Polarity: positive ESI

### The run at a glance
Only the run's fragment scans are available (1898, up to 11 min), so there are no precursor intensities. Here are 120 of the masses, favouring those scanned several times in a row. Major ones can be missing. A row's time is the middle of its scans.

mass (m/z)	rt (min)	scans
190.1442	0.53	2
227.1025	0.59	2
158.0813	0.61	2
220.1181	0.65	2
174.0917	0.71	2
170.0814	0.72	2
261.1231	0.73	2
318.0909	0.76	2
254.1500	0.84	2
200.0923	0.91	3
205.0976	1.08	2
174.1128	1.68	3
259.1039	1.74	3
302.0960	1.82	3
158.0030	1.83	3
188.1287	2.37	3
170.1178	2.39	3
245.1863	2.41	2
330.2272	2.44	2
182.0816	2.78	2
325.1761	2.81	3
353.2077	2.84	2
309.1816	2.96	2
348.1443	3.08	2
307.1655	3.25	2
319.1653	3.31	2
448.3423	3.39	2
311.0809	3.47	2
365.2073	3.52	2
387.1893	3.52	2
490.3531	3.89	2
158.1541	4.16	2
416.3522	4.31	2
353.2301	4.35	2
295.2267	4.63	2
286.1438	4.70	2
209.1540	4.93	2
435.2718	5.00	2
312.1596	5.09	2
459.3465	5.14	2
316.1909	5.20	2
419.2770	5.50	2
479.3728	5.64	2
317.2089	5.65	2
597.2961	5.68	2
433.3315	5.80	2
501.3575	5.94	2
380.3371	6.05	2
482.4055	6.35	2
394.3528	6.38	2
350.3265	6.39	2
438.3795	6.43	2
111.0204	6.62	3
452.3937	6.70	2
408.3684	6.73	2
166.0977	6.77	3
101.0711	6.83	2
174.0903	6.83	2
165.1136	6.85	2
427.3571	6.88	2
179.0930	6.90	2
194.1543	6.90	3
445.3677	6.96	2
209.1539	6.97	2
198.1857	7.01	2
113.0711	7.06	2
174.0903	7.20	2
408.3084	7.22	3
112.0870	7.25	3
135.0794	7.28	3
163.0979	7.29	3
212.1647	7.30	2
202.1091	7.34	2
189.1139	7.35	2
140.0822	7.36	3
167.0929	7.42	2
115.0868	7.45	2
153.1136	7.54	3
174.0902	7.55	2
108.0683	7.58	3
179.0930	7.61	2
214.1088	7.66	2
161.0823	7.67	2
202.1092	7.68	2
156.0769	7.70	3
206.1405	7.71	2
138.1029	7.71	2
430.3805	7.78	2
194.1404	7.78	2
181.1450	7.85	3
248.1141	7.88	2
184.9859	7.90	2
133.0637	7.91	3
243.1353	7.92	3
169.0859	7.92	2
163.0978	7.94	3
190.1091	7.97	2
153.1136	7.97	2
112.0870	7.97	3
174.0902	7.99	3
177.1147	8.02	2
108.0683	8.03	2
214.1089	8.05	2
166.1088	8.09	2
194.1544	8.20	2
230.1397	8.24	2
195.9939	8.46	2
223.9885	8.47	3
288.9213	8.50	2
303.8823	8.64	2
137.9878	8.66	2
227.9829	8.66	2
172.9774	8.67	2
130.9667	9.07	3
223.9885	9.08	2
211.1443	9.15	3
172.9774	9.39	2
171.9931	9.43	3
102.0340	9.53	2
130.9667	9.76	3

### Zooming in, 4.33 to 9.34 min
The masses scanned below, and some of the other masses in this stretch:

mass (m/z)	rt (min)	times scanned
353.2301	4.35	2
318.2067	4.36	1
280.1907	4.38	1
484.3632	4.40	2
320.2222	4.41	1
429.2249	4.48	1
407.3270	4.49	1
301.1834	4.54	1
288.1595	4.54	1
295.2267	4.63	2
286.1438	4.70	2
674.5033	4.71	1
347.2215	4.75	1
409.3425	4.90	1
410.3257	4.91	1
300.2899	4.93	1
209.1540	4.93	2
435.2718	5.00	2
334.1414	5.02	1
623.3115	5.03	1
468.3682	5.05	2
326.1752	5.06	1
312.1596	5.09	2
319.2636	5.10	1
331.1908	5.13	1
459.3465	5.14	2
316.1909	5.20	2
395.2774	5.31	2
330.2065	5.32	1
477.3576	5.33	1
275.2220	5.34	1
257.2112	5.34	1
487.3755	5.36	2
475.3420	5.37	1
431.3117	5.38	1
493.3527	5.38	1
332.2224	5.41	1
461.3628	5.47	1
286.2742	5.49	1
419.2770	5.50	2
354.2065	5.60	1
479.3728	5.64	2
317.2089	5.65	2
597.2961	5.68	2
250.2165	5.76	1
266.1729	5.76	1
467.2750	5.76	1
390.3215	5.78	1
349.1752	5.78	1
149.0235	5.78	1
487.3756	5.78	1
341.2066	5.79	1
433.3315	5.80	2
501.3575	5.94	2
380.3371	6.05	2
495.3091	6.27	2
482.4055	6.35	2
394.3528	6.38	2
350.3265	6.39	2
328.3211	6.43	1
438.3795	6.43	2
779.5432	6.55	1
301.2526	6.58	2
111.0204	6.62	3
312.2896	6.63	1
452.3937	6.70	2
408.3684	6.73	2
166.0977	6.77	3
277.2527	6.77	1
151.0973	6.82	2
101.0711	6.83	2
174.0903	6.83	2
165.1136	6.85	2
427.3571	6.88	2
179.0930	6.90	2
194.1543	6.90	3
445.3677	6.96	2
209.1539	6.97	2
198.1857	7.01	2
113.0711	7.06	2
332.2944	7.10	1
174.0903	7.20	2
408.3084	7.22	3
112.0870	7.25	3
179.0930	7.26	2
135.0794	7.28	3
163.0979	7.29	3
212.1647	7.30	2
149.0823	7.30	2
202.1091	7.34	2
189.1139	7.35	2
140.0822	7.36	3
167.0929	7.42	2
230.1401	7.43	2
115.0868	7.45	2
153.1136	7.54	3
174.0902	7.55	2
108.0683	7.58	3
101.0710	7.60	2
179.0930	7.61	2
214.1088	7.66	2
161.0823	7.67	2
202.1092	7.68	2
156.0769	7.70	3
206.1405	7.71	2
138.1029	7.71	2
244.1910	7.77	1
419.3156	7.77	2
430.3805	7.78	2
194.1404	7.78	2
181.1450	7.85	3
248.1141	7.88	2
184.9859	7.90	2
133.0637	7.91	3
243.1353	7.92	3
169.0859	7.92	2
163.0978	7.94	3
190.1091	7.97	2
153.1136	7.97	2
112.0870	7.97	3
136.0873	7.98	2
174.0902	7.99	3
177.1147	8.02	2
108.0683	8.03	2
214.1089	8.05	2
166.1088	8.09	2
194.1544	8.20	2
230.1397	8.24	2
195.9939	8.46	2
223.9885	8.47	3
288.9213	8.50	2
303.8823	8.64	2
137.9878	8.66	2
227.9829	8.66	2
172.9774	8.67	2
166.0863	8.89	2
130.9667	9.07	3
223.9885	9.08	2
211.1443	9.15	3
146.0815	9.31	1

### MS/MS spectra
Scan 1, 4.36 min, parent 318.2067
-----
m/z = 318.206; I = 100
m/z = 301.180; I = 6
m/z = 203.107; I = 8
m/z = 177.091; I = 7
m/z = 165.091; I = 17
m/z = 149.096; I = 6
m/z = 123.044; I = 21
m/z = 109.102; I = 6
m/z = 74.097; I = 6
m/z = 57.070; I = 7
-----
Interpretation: Ion formula C19H28NO3+; adduct and structure open. Confidence 0.98.
Fragment ions: 57.070: C4H9+; 74.097: C4H12N+; 109.102: C8H13+; 123.044: C7H7O2+; 149.096: C10H13O+; 165.091: C10H13O2+; 177.091: C11H13O2+; 203.107: C13H15O2+; 301.180: C19H25O3+; 318.206: C19H28NO3+ (precursor)

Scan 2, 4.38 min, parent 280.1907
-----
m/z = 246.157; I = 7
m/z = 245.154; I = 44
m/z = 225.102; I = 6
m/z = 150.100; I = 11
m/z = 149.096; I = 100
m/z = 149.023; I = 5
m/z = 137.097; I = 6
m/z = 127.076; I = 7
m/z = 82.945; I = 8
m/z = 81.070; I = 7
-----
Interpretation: C16H26NO3+; most likely C16H22O3 as [M+NH4]+. No structure assigned. Confidence 0.98.
Fragment ions: 81.070: C6H9+; 127.076: C7H11O2+; 137.097: C9H13O+; 149.023: C8H5O3+; 149.096: C10H13O+; 245.154: C16H21O2+
Candidates for C16H22O3 [M+NH4]+, with the chance of each: CC(=CCc1c(O)cc(C)c(C)c1C)CCC(=O)O 9%; Cc1cc(C)c2c(c1C)OC(C)(CCC(=O)O)CC2 (in silico) 7%; not listed 84%

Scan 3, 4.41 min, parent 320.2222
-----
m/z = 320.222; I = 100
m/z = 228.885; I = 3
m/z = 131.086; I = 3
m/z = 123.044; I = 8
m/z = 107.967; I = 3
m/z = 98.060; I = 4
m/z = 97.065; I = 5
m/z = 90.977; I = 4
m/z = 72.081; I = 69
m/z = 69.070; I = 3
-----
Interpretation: C19H30NO3+; most likely C19H29NO3 as [M+H]+. No structure assigned. Confidence 0.94. Likely class: Phenols.
Fragment ions: 69.070: C5H9+; 72.081: C4H10N+; 97.065: C6H9O+; 98.060: C5H8NO+; 123.044: C7H7O2+; 131.086: C10H11+; 320.222: C19H30NO3+ (precursor)
Candidates for C19H29NO3 [M+H]+, with the chance of each: 9-(3,4-dihydroxyphenyl)-1-pyrrolidin-1-ylnonan-1-one, O=C(CCCCCCCCc1ccc(O)c(O)c1)N1CCCC1 48%; not listed 52%

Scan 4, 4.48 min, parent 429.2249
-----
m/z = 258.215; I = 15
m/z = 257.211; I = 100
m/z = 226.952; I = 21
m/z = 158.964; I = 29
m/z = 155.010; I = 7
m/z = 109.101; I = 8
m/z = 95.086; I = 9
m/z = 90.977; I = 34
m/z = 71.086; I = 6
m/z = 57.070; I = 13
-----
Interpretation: Tentatively the lipid LPG 12:0 (C18H37O9P, [M+H]+). Confidence 0.61.
Fragment ions: 57.070: C4H9+; 71.086: C5H11+; 95.086: C7H11+; 109.101: C8H13+; 155.010: C3H8O5P+; 257.211: C15H29O3+

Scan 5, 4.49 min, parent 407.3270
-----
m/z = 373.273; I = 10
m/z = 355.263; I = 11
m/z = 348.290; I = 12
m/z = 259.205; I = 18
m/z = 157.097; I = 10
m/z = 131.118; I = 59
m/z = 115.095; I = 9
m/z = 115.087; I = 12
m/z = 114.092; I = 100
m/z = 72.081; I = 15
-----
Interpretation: C24H43N2O3+; most likely C24H42N2O3 as [M+H]+. No structure assigned. Confidence 0.70.
Fragment ions: 72.081: C4H10N+; 114.092: C6H12NO+; 115.087: C5H11N2O+; 131.118: C6H15N2O+; 157.097: C7H13N2O2+; 259.205: C18H27O+; 348.290: C22H38NO2+

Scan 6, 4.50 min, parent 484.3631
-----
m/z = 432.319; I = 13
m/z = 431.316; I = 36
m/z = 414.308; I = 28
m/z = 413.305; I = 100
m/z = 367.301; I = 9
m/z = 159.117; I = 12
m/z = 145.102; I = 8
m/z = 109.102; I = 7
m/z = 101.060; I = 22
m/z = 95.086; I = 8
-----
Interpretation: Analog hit: trihydroxycholestanoic acid | CC(CCCC(C)C1CCC2C3C(O)CC4CC(O)CCC4(C)C3CC(O)C12C)C(=O)O | [M+NH4]+ | delta +15.9949 | +O. (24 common, 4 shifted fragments) So [M+NH4]+ of C27H46O6. Treat the relationship as a lead only.
Fragment ions: 95.086: C7H11+; 109.102: C8H13+; 145.102: C11H13+; 159.117: C12H15+; 413.305: C27H41O3+; 431.316: C27H43O4+

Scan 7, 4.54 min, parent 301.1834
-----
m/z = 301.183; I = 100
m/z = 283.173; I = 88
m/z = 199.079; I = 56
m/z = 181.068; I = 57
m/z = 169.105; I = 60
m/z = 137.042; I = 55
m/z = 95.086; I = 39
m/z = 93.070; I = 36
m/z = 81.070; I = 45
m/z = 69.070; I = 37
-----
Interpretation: Level 4: C16H29O3S+.
Fragment ions: 69.070: C5H9+; 81.070: C6H9+; 93.070: C7H9+; 95.086: C7H11+; 137.042: C8H9S+; 169.105: C10H17S+; 199.079: C10H15O2S+; 283.173: C16H27O2S+; 301.183: C16H29O3S+ (precursor)

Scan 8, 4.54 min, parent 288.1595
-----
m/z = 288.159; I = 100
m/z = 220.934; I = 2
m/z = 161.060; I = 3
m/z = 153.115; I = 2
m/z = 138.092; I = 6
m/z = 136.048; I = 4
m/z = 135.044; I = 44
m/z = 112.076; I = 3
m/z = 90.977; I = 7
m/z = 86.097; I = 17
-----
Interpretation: [M+H]+ of Piperanine (C17H21NO3); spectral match. O=C(C=CCCc1ccc2c(c1)OCO2)N1CCCCC1. Class: Benzodioxoles.
Fragment ions: 86.097: C5H12N+ (*N1CCCCC1); 112.076: C6H10NO+ (*C(=O)N1CCCCC1); 135.044: C8H7O2+ methylenedioxybenzyl or methoxybenzoyl; 138.092: C8H12NO+ (*C=CC(=O)N1CCCCC1); 161.060: C10H9O2+; 288.159: C17H22NO3+ (precursor)

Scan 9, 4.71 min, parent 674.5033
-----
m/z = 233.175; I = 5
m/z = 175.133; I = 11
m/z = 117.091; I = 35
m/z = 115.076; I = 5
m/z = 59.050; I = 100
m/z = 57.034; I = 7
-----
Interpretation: Best structure, with high confidence: PPG (11), CC(O)COC(C)COC(C)COC(C)COC(C)COC(C)COC(C)COC(C)COC(C)COC(C)COC(C)CO (C33H68O12, [M+NH4]+). Confidence 0.94. Likely class: Organooxygen compounds.
Fragment ions: 57.034: C3H5O+; 59.050: C3H7O+; 115.076: C6H11O2+; 117.091: C6H13O2+; 175.133: C9H19O3+; 233.175: C12H25O4+
Candidates for C33H68O12 [M+NH4]+, with the chance of each: PPG (11), CC(O)COC(C)COC(C)COC(C)COC(C)COC(C)COC(C)COC(C)COC(C)COC(C)COC(C)CO 94%; not listed 6%

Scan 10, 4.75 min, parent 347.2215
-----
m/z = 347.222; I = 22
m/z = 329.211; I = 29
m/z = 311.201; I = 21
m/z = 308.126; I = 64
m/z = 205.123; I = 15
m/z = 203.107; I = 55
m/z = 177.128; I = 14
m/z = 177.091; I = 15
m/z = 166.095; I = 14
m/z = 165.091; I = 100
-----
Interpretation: C21H31O4+; most likely C21H30O4 as [M+H]+. No structure assigned. Confidence 0.94.
Fragment ions: 165.091: C10H13O2+; 177.091: C11H13O2+; 177.128: C12H17O+; 203.107: C13H15O2+; 205.123: C13H17O2+; 311.201: C21H27O2+; 329.211: C21H29O3+; 347.222: C21H31O4+ (precursor)
Candidates for C21H30O4 [M+H]+, with the chance of each: Cc1c(C)c2c(c(C)c1O)C=CC(C)(CCCC(C)CCC(=O)O)O2 (in silico) 13%; not listed 87%

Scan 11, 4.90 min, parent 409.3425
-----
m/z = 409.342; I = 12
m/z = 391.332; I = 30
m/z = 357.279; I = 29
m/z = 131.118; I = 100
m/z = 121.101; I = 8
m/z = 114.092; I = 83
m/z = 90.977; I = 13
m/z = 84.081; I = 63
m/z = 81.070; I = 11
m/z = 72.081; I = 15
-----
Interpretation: C24H45N2O3+; most likely C24H44N2O3 as [M+H]+. No structure assigned. Confidence 0.91.
Fragment ions: 72.081: C4H10N+; 81.070: C6H9+; 84.081: C5H10N+; 114.092: C6H12NO+; 121.101: C9H13+; 131.118: C6H15N2O+; 391.332: C24H43N2O2+; 409.342: C24H45N2O3+ (precursor)

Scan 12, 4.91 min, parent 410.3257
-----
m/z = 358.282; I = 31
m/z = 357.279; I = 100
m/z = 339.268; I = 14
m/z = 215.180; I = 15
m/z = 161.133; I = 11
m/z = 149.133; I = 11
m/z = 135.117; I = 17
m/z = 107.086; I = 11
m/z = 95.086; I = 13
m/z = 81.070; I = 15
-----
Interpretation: Ion formula C24H44NO4+; adduct and structure open. Confidence 1.00. Likely class: Steroids and steroid derivatives.
Fragment ions: 81.070: C6H9+; 95.086: C7H11+; 107.086: C8H11+; 135.117: C10H15+; 149.133: C11H17+; 161.133: C12H17+; 215.180: C16H23+; 339.268: C24H35O+; 357.279: C24H37O2+

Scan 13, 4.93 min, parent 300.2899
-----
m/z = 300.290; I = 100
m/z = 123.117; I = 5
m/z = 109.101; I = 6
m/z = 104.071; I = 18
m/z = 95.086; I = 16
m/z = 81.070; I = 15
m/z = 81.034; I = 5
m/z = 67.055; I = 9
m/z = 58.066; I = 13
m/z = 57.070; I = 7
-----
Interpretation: Ion formula C18H38NO2+; adduct and structure open. Confidence 1.00.
Fragment ions: 57.070: C4H9+; 58.066: C3H8N+; 67.055: C5H7+; 81.034: C5H5O+; 81.070: C6H9+; 95.086: C7H11+; 104.071: C4H10NO2+; 109.101: C8H13+; 123.117: C9H15+; 300.290: C18H38NO2+ (precursor)

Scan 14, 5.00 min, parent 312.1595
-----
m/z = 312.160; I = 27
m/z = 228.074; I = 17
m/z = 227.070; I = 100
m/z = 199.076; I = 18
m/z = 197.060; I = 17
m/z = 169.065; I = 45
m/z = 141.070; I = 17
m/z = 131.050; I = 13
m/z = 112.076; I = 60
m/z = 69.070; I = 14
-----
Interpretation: Ion formula C19H22NO3+; adduct and structure open. Confidence 1.00.
Fragment ions: 69.070: C5H9+; 112.076: C6H10NO+; 131.050: C9H7O+; 141.070: C11H9+; 169.065: C12H9O+; 197.060: C13H9O2+; 199.076: C13H11O2+; 227.070: C14H11O3+; 312.160: C19H22NO3+ (precursor)

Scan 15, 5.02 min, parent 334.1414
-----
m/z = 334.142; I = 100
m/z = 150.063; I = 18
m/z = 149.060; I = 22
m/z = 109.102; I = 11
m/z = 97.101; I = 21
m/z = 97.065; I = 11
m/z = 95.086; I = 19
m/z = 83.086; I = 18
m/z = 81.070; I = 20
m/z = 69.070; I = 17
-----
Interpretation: [M+Na]+ of C19H21NO3; best candidate, uncertain: Piperettine, O=C(C=CC=CC=Cc1ccc2c(c1)OCO2)N1CCCCC1. Confidence 0.67. Likely class: Benzodioxoles. This ion alone may not settle the call.
Fragment ions: 69.070: C5H9+; 81.070: C6H9+; 83.086: C6H11+; 95.086: C7H11+; 97.065: C6H9O+; 97.101: C7H13+; 109.102: C8H13+; 149.060: C9H9O2+; 334.142: C19H21NNaO3+ (precursor)

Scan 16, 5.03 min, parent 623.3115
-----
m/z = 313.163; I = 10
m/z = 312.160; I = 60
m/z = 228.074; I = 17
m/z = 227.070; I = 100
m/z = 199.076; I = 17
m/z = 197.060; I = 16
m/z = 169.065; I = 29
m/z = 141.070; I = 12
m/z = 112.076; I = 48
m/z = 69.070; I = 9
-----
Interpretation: Elutes with scan 15, and the two masses fit one molecule, C19H21NO3, as [M+Na]+ there and [2M+H]+ here. The ion is then C38H43N2O6+.
Fragment ions: 69.070: C5H9+; 112.076: C6H10NO+; 141.070: C11H9+; 169.065: C12H9O+; 197.060: C13H9O2+; 199.076: C13H11O2+; 227.070: C14H11O3+; 312.160: C19H22NO3+

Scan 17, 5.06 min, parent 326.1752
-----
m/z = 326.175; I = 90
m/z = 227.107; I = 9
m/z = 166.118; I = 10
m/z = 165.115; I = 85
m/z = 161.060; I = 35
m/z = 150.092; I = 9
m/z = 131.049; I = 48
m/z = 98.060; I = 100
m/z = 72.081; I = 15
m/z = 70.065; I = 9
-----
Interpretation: Ion formula C20H24NO3+; adduct and structure open. Confidence 1.00. Likely class: Benzodioxoles.
Fragment ions: 70.065: C4H8N+; 72.081: C4H10N+; 98.060: C5H8NO+; 131.049: C9H7O+; 150.092: C9H12NO+; 161.060: C10H9O2+; 165.115: C10H15NO+•; 227.107: C15H15O2+; 326.175: C20H24NO3+ (precursor)

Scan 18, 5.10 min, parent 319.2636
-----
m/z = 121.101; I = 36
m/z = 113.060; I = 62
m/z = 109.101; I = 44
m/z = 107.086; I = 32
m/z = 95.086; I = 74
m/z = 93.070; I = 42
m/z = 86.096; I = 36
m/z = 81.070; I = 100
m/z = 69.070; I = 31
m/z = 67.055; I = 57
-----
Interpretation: Low-mass fragments fit 121.101 C9H13+, 113.060 C6H9O2+, 109.101 C8H13+, 107.086 C8H11+, 95.086 C7H11+, 93.070 C7H9+, 86.096 C5H12N+, 81.070 C6H9+, 69.070 C5H9+, 67.055 C5H7+. Possible markers: 86.096 (leucine or isoleucine immonium).

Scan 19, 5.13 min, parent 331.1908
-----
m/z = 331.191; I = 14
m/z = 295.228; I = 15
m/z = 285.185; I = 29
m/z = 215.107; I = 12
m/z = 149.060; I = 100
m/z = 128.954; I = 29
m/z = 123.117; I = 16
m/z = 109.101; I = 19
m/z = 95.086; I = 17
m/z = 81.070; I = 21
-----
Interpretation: Ion formula C20H27O4+; adduct and structure open. Confidence 1.00.
Fragment ions: 81.070: C6H9+; 95.086: C7H11+; 109.101: C8H13+; 123.117: C9H15+; 149.060: C9H9O2+; 215.107: C14H15O2+; 285.185: C19H25O2+; 331.191: C20H27O4+ (precursor)

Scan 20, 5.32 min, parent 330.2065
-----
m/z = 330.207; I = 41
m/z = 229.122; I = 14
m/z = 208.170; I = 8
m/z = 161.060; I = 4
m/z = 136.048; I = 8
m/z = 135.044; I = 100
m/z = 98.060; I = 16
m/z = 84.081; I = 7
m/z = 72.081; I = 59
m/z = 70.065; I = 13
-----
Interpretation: Ion formula C20H28NO3+; adduct and structure open. Confidence 1.00. Likely class: Benzodioxoles.
Fragment ions: 70.065: C4H8N+; 72.081: C4H10N+; 84.081: C5H10N+; 98.060: C5H8NO+; 135.044: C8H7O2+; 161.060: C10H9O2+; 208.170: C13H22NO+; 229.122: C15H17O2+; 330.207: C20H28NO3+ (precursor)

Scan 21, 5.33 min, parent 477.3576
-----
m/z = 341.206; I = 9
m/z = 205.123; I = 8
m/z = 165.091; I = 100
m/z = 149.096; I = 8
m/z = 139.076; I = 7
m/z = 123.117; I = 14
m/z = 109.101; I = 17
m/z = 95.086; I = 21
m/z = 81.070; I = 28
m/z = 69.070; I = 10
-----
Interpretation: Ion formula C29H49O5+; adduct and structure open. Confidence 0.98.
Fragment ions: 69.070: C5H9+; 81.070: C6H9+; 95.086: C7H11+; 109.101: C8H13+; 123.117: C9H15+; 139.076: C8H11O2+; 149.096: C10H13O+; 165.091: C10H13O2+; 205.123: C13H17O2+

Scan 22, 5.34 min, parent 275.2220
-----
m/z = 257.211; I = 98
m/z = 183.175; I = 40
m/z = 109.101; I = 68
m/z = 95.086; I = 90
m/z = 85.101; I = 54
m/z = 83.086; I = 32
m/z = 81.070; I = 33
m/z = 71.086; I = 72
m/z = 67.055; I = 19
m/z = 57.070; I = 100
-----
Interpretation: [M+H]+ of MG 12:0, C15H30O4. Confidence 0.93.
Fragment ions: 57.070: C4H9+; 67.055: C5H7+; 71.086: C5H11+; 81.070: C6H9+; 83.086: C6H11+; 85.101: C6H13+; 95.086: C7H11+; 109.101: C8H13+; 183.175: C12H23O+; 257.211: C15H29O3+

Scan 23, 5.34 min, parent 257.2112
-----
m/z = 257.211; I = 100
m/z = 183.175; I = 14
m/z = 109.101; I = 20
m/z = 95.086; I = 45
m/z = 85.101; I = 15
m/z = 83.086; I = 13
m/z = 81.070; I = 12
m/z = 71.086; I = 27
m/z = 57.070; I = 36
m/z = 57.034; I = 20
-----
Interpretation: Comes out with scan 22, and together they fit one molecule, C15H30O4, as [M+H]+ there and [M+H-H2O]+ here. The ion is then C15H29O3+.
Fragment ions: 57.034: C3H5O+; 57.070: C4H9+; 71.086: C5H11+; 81.070: C6H9+; 83.086: C6H11+; 85.101: C6H13+; 95.086: C7H11+; 109.101: C8H13+; 183.175: C12H23O+; 257.211: C15H29O3+ (precursor)

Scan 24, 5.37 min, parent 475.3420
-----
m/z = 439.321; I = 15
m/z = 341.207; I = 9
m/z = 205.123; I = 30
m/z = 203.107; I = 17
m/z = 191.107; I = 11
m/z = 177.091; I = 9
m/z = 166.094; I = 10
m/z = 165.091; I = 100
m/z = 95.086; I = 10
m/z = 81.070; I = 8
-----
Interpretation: Ion formula C29H47O5+; adduct and structure open. Confidence 1.00. Likely class: Prenol lipids.
Fragment ions: 81.070: C6H9+; 95.086: C7H11+; 165.091: C10H13O2+; 177.091: C11H13O2+; 191.107: C12H15O2+; 203.107: C13H15O2+; 205.123: C13H17O2+; 439.321: C29H43O3+

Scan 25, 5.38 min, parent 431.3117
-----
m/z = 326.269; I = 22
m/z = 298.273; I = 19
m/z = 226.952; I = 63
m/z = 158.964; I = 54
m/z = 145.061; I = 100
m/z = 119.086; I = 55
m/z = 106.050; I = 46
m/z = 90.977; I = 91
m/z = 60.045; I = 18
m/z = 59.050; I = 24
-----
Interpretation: C22H43N2O6+; most likely C22H42N2O6 as [M+H]+. No structure assigned. Confidence 0.98. Likely class: Carboxylic acids and derivatives.
Fragment ions: 59.050: C3H7O+; 60.045: C2H6NO+; 106.050: C3H8NO3+; 119.086: C9H11+; 145.061: C5H9N2O3+; 326.269: C19H36NO3+
Candidates for C22H42N2O6 [M+H]+, with the chance of each: N-3-hydroxy-13-methyl-hexadecanoyl glycyl-serine, CC(C)CCCCCCCCCCCC(O)CC(=O)NCC(=O)NC(CO)C(=O)O 28%; CCCCCCCCCCCCCCC(O)CC(=O)NCC(=O)NC(CO)C(=O)O (in silico) 3%; not listed 69%

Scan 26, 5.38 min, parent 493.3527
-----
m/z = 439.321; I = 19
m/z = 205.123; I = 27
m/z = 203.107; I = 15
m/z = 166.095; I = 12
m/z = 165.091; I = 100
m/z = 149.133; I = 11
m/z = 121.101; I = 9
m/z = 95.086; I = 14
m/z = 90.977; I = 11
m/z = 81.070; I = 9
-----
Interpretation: C29H49O6+; most likely C29H48O6 as [M+H]+. No structure assigned. Confidence 0.91. Likely class: Prenol lipids.
Fragment ions: 81.070: C6H9+; 95.086: C7H11+; 121.101: C9H13+; 149.133: C11H17+; 165.091: C10H13O2+; 203.107: C13H15O2+; 205.123: C13H17O2+; 439.321: C29H43O3+

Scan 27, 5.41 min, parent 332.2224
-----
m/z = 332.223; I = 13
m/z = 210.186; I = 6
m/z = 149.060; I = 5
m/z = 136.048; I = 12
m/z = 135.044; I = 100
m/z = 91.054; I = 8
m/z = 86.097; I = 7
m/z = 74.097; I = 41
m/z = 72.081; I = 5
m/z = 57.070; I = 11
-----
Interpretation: Ion formula C20H30NO3+; adduct and structure open. Confidence 1.00.
Fragment ions: 57.070: C4H9+; 72.081: C4H10N+; 74.097: C4H12N+; 86.097: C5H12N+; 91.054: C7H7+; 135.044: C8H7O2+; 149.060: C9H9O2+; 210.186: C13H24NO+; 332.223: C20H30NO3+ (precursor)

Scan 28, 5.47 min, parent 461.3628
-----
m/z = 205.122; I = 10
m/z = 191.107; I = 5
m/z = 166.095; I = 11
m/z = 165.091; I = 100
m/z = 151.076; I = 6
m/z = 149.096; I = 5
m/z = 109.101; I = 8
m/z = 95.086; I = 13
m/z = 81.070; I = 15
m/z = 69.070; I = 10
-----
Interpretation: Ion formula C29H49O4+; adduct and structure open. Confidence 1.00. Likely class: Prenol lipids.
Fragment ions: 69.070: C5H9+; 81.070: C6H9+; 95.086: C7H11+; 109.101: C8H13+; 149.096: C10H13O+; 151.076: C9H11O2+; 165.091: C10H13O2+; 191.107: C12H15O2+; 205.122: C13H17O2+

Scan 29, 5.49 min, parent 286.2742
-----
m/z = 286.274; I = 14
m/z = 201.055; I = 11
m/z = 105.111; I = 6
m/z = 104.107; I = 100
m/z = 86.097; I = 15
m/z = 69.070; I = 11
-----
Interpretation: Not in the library, but it fragments like Lauric isopropanolamide (CCCCCCCCCCCC(=O)NCC(C)O) offset by +28.0313 = +C2H4. (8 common, 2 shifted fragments) Likely C17H35NO2, observed as [M+H]+. The link is tentative.
Fragment ions: 69.070: C5H9+; 86.097: C5H12N+; 104.107: C5H14NO+; 286.274: C17H36NO2+ (precursor)

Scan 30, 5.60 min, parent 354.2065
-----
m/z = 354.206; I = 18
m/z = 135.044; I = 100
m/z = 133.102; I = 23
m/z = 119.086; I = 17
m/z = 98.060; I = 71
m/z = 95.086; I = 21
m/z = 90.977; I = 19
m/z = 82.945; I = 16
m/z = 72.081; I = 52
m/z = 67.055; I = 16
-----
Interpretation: Ion formula C22H28NO3+; adduct and structure open. Confidence 1.00. Likely class: Benzodioxoles.
Fragment ions: 67.055: C5H7+; 72.081: C4H10N+; 95.086: C7H11+; 98.060: C5H8NO+; 119.086: C9H11+; 133.102: C10H13+; 135.044: C8H7O2+; 354.206: C22H28NO3+ (precursor)

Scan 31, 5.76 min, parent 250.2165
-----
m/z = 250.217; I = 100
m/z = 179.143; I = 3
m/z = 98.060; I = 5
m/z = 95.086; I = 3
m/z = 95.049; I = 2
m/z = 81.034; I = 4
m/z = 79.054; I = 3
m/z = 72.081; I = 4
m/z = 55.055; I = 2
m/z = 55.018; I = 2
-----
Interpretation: Tentatively the lipid FA 12:2 amide of pyrrolidine (C16H27NO, [M+H]+). Confidence 0.69.
Fragment ions: 55.018: C3H3O+; 55.055: C4H7+; 72.081: C4H10N+; 79.054: C6H7+; 81.034: C5H5O+; 95.049: C6H7O+; 95.086: C7H11+; 98.060: C5H8NO+; 179.143: C12H19O+; 250.217: C16H28NO+ (precursor)

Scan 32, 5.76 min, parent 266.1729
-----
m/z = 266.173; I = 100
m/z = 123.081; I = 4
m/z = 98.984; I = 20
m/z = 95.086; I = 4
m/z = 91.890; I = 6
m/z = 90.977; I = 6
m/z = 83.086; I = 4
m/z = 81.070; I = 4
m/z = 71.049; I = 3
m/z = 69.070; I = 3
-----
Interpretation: C13H25NNaO3+; most likely C13H25NO3 as [M+Na]+. No structure assigned. This ion alone may not settle the call. Confidence 0.90.
Fragment ions: 69.070: C5H9+; 71.049: C4H7O+; 81.070: C6H9+; 83.086: C6H11+; 95.086: C7H11+; 123.081: C8H11O+; 266.173: C13H25NNaO3+ (precursor)

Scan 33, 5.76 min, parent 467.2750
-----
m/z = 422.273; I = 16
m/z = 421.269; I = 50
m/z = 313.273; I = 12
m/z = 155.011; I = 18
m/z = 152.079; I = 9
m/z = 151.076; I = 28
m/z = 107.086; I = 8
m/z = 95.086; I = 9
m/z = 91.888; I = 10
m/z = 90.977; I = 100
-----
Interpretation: Best ion formula, uncertain: C22H45KNaO6+. This ion alone may not settle the call.

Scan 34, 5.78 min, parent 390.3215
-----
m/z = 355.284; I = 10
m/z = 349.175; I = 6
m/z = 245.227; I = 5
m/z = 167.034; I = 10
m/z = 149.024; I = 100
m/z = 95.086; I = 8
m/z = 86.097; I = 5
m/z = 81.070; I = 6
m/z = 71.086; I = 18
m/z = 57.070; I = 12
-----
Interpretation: C21H44NO5+; most likely C21H40O5 as [M+NH4]+. No structure assigned.

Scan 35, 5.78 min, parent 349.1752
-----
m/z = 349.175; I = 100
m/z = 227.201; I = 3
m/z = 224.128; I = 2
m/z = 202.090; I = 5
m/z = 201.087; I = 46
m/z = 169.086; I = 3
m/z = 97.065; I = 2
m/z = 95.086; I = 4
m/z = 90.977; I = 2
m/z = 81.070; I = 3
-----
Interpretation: Low-mass fragments fit 95.086 C7H11+, 81.070 C6H9+.

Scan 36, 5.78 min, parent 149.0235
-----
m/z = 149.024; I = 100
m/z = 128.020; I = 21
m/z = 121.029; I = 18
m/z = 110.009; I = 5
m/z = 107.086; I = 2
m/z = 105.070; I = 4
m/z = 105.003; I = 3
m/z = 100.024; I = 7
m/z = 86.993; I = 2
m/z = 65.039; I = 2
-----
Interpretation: Ion formula C8H5O3+; adduct and structure open. A better scan would help confirm this.

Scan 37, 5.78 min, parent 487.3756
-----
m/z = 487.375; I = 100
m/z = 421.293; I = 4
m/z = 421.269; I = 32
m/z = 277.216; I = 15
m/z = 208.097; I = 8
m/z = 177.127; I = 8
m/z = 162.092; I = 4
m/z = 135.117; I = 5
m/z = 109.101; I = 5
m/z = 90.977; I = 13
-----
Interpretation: Low-mass fragments fit 135.117 C10H15+, 109.101 C8H13+.

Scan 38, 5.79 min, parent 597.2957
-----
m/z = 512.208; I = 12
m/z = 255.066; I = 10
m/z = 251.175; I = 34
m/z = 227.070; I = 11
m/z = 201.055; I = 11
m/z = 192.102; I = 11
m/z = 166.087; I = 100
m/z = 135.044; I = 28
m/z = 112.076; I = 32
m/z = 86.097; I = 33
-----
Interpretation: Tentatively O=C(C1C(C=CC=Cc2ccc3c(c2)OCO3)C(C=Cc2ccc3c(c2)OCO3)C1C(=O)N1CCCCC1)N1CCCCC1 or a related isomer (C36H40N2O6, [M+H]+). Confidence 0.52. Likely class: Benzodioxoles.
Fragment ions: 86.097: C5H12N+; 112.076: C6H10NO+; 135.044: C8H7O2+; 166.087: C9H12NO2+; 192.102: C11H14NO2+; 201.055: C12H9O3+; 227.070: C14H11O3+; 251.175: C14H23N2O2+; 255.066: C15H11O4+; 512.208: C31H30NO6+
Candidates for C36H40N2O6 [M+H]+, with the chance of each: O=C(C1C(C=CC=Cc2ccc3c(c2)OCO3)C(C=Cc2ccc3c(c2)OCO3)C1C(=O)N1CCCCC1)N1CCCCC1 35%; O=C(C=CC1C(C=Cc2ccc3c(c2)OCO3)C(C=Cc2ccc3c(c2)OCO3)C1C(=O)N1CCCCC1)N1CCCCC1 3%; not listed 62%

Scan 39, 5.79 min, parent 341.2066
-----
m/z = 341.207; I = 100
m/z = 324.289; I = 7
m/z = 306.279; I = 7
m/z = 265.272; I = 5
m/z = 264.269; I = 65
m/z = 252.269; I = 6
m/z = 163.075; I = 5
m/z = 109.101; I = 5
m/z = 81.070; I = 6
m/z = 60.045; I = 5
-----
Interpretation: Low-mass fragments fit 109.101 C8H13+, 81.070 C6H9+, 60.045 C2H6NO+.

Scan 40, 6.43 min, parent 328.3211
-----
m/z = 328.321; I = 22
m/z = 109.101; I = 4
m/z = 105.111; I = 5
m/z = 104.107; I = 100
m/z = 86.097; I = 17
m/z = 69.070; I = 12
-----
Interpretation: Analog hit: Pentadecanoyl Ethanolamide | CCCCCCCCCCCCCCC(=O)NCCO | [M+H]+ | delta +42.0470 | +C3H6. (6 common, 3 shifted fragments) Ion C20H42NO2+, neutral C20H41NO2. Most simply C3H6 more (longer chain), position undetermined. The formula is firmer than the structure.
Fragment ions: 69.070: C5H9+; 104.107: C5H14NO+; 109.101: C8H13+; 328.321: C20H42NO2+ (precursor)

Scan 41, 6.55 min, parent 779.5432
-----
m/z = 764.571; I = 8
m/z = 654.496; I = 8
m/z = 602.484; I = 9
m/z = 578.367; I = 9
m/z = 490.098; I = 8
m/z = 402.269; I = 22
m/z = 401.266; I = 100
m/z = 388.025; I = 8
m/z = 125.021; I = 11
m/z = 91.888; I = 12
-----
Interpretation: Best ion formula, uncertain: C46H76NaO8+. This ion alone may not settle the call. Confidence 0.51.
Fragment ions: 125.021: C4H6NaO3+; 401.266: C23H38NaO4+

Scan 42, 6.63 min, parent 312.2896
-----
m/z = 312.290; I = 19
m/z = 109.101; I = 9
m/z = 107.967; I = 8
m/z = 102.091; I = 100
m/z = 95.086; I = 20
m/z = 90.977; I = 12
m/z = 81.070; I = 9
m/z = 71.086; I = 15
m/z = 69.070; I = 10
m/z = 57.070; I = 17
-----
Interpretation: Ion formula C19H38NO2+; adduct and structure open. Confidence 0.96.
Fragment ions: 57.070: C4H9+; 69.070: C5H9+; 71.086: C5H11+; 81.070: C6H9+; 95.086: C7H11+; 102.091: C5H12NO+; 109.101: C8H13+; 312.290: C19H38NO2+ (precursor)

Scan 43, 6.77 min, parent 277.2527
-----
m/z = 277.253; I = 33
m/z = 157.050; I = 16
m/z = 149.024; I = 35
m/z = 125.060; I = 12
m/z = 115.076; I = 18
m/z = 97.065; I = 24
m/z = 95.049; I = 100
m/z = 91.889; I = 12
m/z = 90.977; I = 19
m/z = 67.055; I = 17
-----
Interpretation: Best ion formula, uncertain: C19H33O+. A better scan would help confirm this. Confidence 0.78.
Fragment ions: 67.055: C5H7+; 95.049: C6H7O+; 97.065: C6H9O+; 277.253: C19H33O+ (precursor)

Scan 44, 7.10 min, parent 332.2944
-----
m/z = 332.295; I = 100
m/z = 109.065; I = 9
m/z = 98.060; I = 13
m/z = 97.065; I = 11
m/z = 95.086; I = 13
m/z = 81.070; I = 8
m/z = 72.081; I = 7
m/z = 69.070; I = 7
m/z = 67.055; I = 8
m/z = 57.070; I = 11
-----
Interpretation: Tentatively the lipid FA 18:3 amide of pyrrolidine (C22H37NO, [M+H]+). A better scan would help confirm this. Confidence 0.53.
Fragment ions: 57.070: C4H9+; 67.055: C5H7+; 69.070: C5H9+; 72.081: C4H10N+; 81.070: C6H9+; 95.086: C7H11+; 97.065: C6H9O+; 98.060: C5H8NO+; 109.065: C7H9O+; 332.295: C22H38NO+ (precursor)

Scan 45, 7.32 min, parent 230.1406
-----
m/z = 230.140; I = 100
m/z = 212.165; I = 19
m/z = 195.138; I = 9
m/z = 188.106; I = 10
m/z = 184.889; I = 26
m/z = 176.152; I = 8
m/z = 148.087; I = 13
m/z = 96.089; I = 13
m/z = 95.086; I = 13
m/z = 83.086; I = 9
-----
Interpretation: Best ion formula, uncertain: C12H16N5+. The call may need more than this one scan.

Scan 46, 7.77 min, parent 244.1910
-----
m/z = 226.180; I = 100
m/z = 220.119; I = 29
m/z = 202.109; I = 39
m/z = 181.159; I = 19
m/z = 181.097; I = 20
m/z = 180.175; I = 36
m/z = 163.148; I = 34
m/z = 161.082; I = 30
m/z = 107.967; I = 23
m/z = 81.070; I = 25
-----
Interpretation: C13H26NO3+; most likely C13H25NO3 as [M+H]+. No structure assigned. Confidence 0.88.
Fragment ions: 81.070: C6H9+; 163.148: C12H19+; 180.175: C12H22N+; 181.159: C12H21O+; 226.180: C13H24NO2+
Candidates for C13H25NO3 [M+H]+, with the chance of each: 13-amino-13-oxotridecanoic acid, NC(=O)CCCCCCCCCCCC(=O)O (in silico) 13%; 12-formamidododecanoic acid, O=CNCCCCCCCCCCCC(=O)O 3%; not listed 84%

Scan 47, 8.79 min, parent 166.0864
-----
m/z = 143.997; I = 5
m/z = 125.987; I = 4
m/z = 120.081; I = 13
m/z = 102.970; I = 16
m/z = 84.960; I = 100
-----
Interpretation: Ion formula C9H12NO2+; adduct and structure open. Some main peaks are unassigned, so the spectrum may be mixed.

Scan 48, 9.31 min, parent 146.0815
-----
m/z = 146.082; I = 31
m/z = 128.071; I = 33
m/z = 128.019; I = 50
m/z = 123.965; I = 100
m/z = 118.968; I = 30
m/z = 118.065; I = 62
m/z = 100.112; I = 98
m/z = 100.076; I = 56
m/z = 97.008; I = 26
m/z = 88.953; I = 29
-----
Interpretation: C6H12NO3+; most likely C6H11NO3 as [M+H]+. No structure assigned. Some main peaks are unassigned, so the spectrum may be mixed.

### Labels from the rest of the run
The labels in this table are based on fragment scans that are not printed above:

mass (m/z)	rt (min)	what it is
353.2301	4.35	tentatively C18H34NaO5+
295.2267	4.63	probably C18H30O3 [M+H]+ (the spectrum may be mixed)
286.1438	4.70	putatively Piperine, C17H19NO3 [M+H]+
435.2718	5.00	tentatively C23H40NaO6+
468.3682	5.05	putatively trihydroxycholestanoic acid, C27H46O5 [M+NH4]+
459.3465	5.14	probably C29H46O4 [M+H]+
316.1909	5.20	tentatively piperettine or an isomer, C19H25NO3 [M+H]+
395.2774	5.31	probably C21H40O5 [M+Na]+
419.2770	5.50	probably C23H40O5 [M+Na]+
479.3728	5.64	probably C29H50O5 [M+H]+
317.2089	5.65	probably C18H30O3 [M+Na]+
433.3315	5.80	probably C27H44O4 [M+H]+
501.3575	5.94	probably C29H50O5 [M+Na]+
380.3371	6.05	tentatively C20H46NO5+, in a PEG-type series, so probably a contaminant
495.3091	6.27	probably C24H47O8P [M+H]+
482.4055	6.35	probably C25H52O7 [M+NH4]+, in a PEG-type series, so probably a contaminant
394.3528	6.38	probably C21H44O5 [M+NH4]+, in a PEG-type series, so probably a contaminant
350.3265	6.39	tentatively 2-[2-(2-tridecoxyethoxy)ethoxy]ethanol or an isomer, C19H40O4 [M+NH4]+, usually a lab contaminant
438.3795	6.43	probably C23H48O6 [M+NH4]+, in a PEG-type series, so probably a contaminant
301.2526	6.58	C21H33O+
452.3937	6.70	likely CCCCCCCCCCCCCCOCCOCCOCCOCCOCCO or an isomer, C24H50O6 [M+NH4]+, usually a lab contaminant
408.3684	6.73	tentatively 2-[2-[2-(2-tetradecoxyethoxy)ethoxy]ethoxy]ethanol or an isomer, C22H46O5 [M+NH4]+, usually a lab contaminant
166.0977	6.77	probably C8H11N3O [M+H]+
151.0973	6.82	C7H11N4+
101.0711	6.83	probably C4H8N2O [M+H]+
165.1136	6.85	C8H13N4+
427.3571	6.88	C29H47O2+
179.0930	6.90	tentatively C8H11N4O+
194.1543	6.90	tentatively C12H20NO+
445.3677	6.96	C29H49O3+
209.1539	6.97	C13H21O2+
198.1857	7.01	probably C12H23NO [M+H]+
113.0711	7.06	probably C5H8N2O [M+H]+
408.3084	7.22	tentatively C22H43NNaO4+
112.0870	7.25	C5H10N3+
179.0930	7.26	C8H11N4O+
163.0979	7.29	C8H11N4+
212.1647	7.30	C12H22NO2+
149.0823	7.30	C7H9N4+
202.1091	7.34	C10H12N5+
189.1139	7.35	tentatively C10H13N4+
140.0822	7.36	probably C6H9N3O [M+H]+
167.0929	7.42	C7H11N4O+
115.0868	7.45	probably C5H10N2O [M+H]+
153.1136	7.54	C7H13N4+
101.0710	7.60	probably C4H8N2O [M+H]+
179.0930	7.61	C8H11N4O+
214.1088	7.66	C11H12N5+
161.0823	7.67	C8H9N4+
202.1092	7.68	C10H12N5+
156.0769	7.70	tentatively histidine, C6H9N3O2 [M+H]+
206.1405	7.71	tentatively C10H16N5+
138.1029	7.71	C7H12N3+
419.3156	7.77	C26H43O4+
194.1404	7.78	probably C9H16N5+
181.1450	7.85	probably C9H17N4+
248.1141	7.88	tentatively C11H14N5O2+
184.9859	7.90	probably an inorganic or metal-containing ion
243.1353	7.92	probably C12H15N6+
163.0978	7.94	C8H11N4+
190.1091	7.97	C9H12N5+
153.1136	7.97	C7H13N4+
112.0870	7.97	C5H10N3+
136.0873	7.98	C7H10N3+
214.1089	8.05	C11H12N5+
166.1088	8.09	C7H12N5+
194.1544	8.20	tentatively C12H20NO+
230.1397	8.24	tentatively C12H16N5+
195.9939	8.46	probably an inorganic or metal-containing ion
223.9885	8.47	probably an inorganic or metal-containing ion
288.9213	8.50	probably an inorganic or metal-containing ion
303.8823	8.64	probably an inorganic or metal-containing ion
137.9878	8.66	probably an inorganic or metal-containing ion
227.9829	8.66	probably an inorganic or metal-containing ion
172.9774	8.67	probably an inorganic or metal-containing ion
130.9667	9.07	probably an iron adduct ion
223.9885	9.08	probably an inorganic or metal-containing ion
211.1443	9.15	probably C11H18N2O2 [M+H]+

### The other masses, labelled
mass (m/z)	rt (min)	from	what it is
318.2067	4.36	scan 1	C19H28NO3+
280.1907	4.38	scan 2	probably C16H22O3 [M+NH4]+
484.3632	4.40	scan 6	probably C27H46O6 [M+NH4]+
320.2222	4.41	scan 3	probably C19H29NO3 [M+H]+
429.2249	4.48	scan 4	tentatively LPG 12:0, C18H37O9P [M+H]+
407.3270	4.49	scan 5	probably C24H42N2O3 [M+H]+
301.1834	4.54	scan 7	C16H29O3S+
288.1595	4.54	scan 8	putatively Piperanine, C17H21NO3 [M+H]+
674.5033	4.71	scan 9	PPG (11), C33H68O12 [M+NH4]+, usually a lab contaminant
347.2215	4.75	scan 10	probably C21H30O4 [M+H]+
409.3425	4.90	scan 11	probably C24H44N2O3 [M+H]+
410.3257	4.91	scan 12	C24H44NO4+
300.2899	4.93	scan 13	C18H38NO2+
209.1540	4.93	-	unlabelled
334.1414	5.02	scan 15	tentatively Piperettine, C19H21NO3 [M+Na]+
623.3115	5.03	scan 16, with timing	probably [2M+H]+ of the molecule that gives 334.1414 (tentatively Piperettine)
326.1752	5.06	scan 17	C20H24NO3+
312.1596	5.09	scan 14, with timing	probably [M+H]+ of the molecule that gives 334.1414 (tentatively Piperettine)
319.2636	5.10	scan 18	unlabelled
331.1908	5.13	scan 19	C20H27O4+
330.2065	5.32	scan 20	C20H28NO3+
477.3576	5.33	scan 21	C29H49O5+
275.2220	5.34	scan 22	MG 12:0, C15H30O4 [M+H]+
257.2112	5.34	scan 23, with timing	probably [M+H-H2O]+ of the molecule that gives 275.2220 (MG 12:0)
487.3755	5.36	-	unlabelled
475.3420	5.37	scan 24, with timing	probably [M+H-H2O]+ of the molecule that gives 493.3527 (C29H48O6)
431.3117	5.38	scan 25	probably C22H42N2O6 [M+H]+
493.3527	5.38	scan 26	probably C29H48O6 [M+H]+
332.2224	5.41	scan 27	C20H30NO3+
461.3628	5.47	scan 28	C29H49O4+
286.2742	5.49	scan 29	probably C17H35NO2 [M+H]+
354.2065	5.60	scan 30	C22H28NO3+
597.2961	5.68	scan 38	tentatively O=C(C1C(C=CC=Cc2ccc3c(c2)OCO3)C(C=Cc2ccc3c(c2)OCO3)C1C(=O)N1CCCCC1)N1CCCCC1 or an isomer, C36H40N2O6 [M+H]+
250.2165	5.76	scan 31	tentatively FA 12:2 amide of pyrrolidine, C16H27NO [M+H]+
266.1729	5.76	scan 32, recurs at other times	probably C13H25NO3 [M+Na]+ (perhaps background, or a peak's tail)
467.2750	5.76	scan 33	tentatively C22H45KNaO6+
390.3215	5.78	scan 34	probably C21H40O5 [M+NH4]+
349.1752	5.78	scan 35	unlabelled
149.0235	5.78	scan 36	probably C8H5O3+
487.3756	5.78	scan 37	unlabelled
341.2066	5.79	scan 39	unlabelled
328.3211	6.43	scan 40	probably C20H41NO2 [M+H]+
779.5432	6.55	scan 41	tentatively C46H76NaO8+
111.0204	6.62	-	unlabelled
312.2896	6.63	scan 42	C19H38NO2+
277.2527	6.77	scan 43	tentatively C19H33O+
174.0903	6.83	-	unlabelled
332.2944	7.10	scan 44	tentatively FA 18:3 amide of pyrrolidine, C22H37NO [M+H]+
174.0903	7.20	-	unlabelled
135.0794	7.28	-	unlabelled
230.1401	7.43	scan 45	tentatively C12H16N5+
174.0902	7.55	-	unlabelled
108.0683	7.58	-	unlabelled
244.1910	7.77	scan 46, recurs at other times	probably C13H25NO3 [M+H]+ (perhaps background, or a peak's tail)
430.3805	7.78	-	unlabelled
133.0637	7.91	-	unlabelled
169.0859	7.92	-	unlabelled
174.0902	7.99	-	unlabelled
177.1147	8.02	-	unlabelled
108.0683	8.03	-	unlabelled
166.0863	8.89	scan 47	probably C9H12NO2+ (the spectrum may be mixed)
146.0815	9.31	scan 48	probably C6H11NO3 [M+H]+ (the spectrum may be mixed)

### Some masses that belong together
- At 5.02 min, 3 masses probably come from one molecule, tentatively Piperettine (C19H21NO3): 334.1414 [M+Na]+, 312.1596 [M+H]+ and 623.3115 [2M+H]+.
- At 5.34 min, 2 masses probably come from one molecule, MG 12:0 (C15H30O4): 275.2220 [M+H]+ and 257.2112 [M+H-H2O]+.
- At 5.38 min, 2 masses probably come from one molecule, C29H48O6: 493.3527 [M+H]+ and 475.3420 [M+H-H2O]+.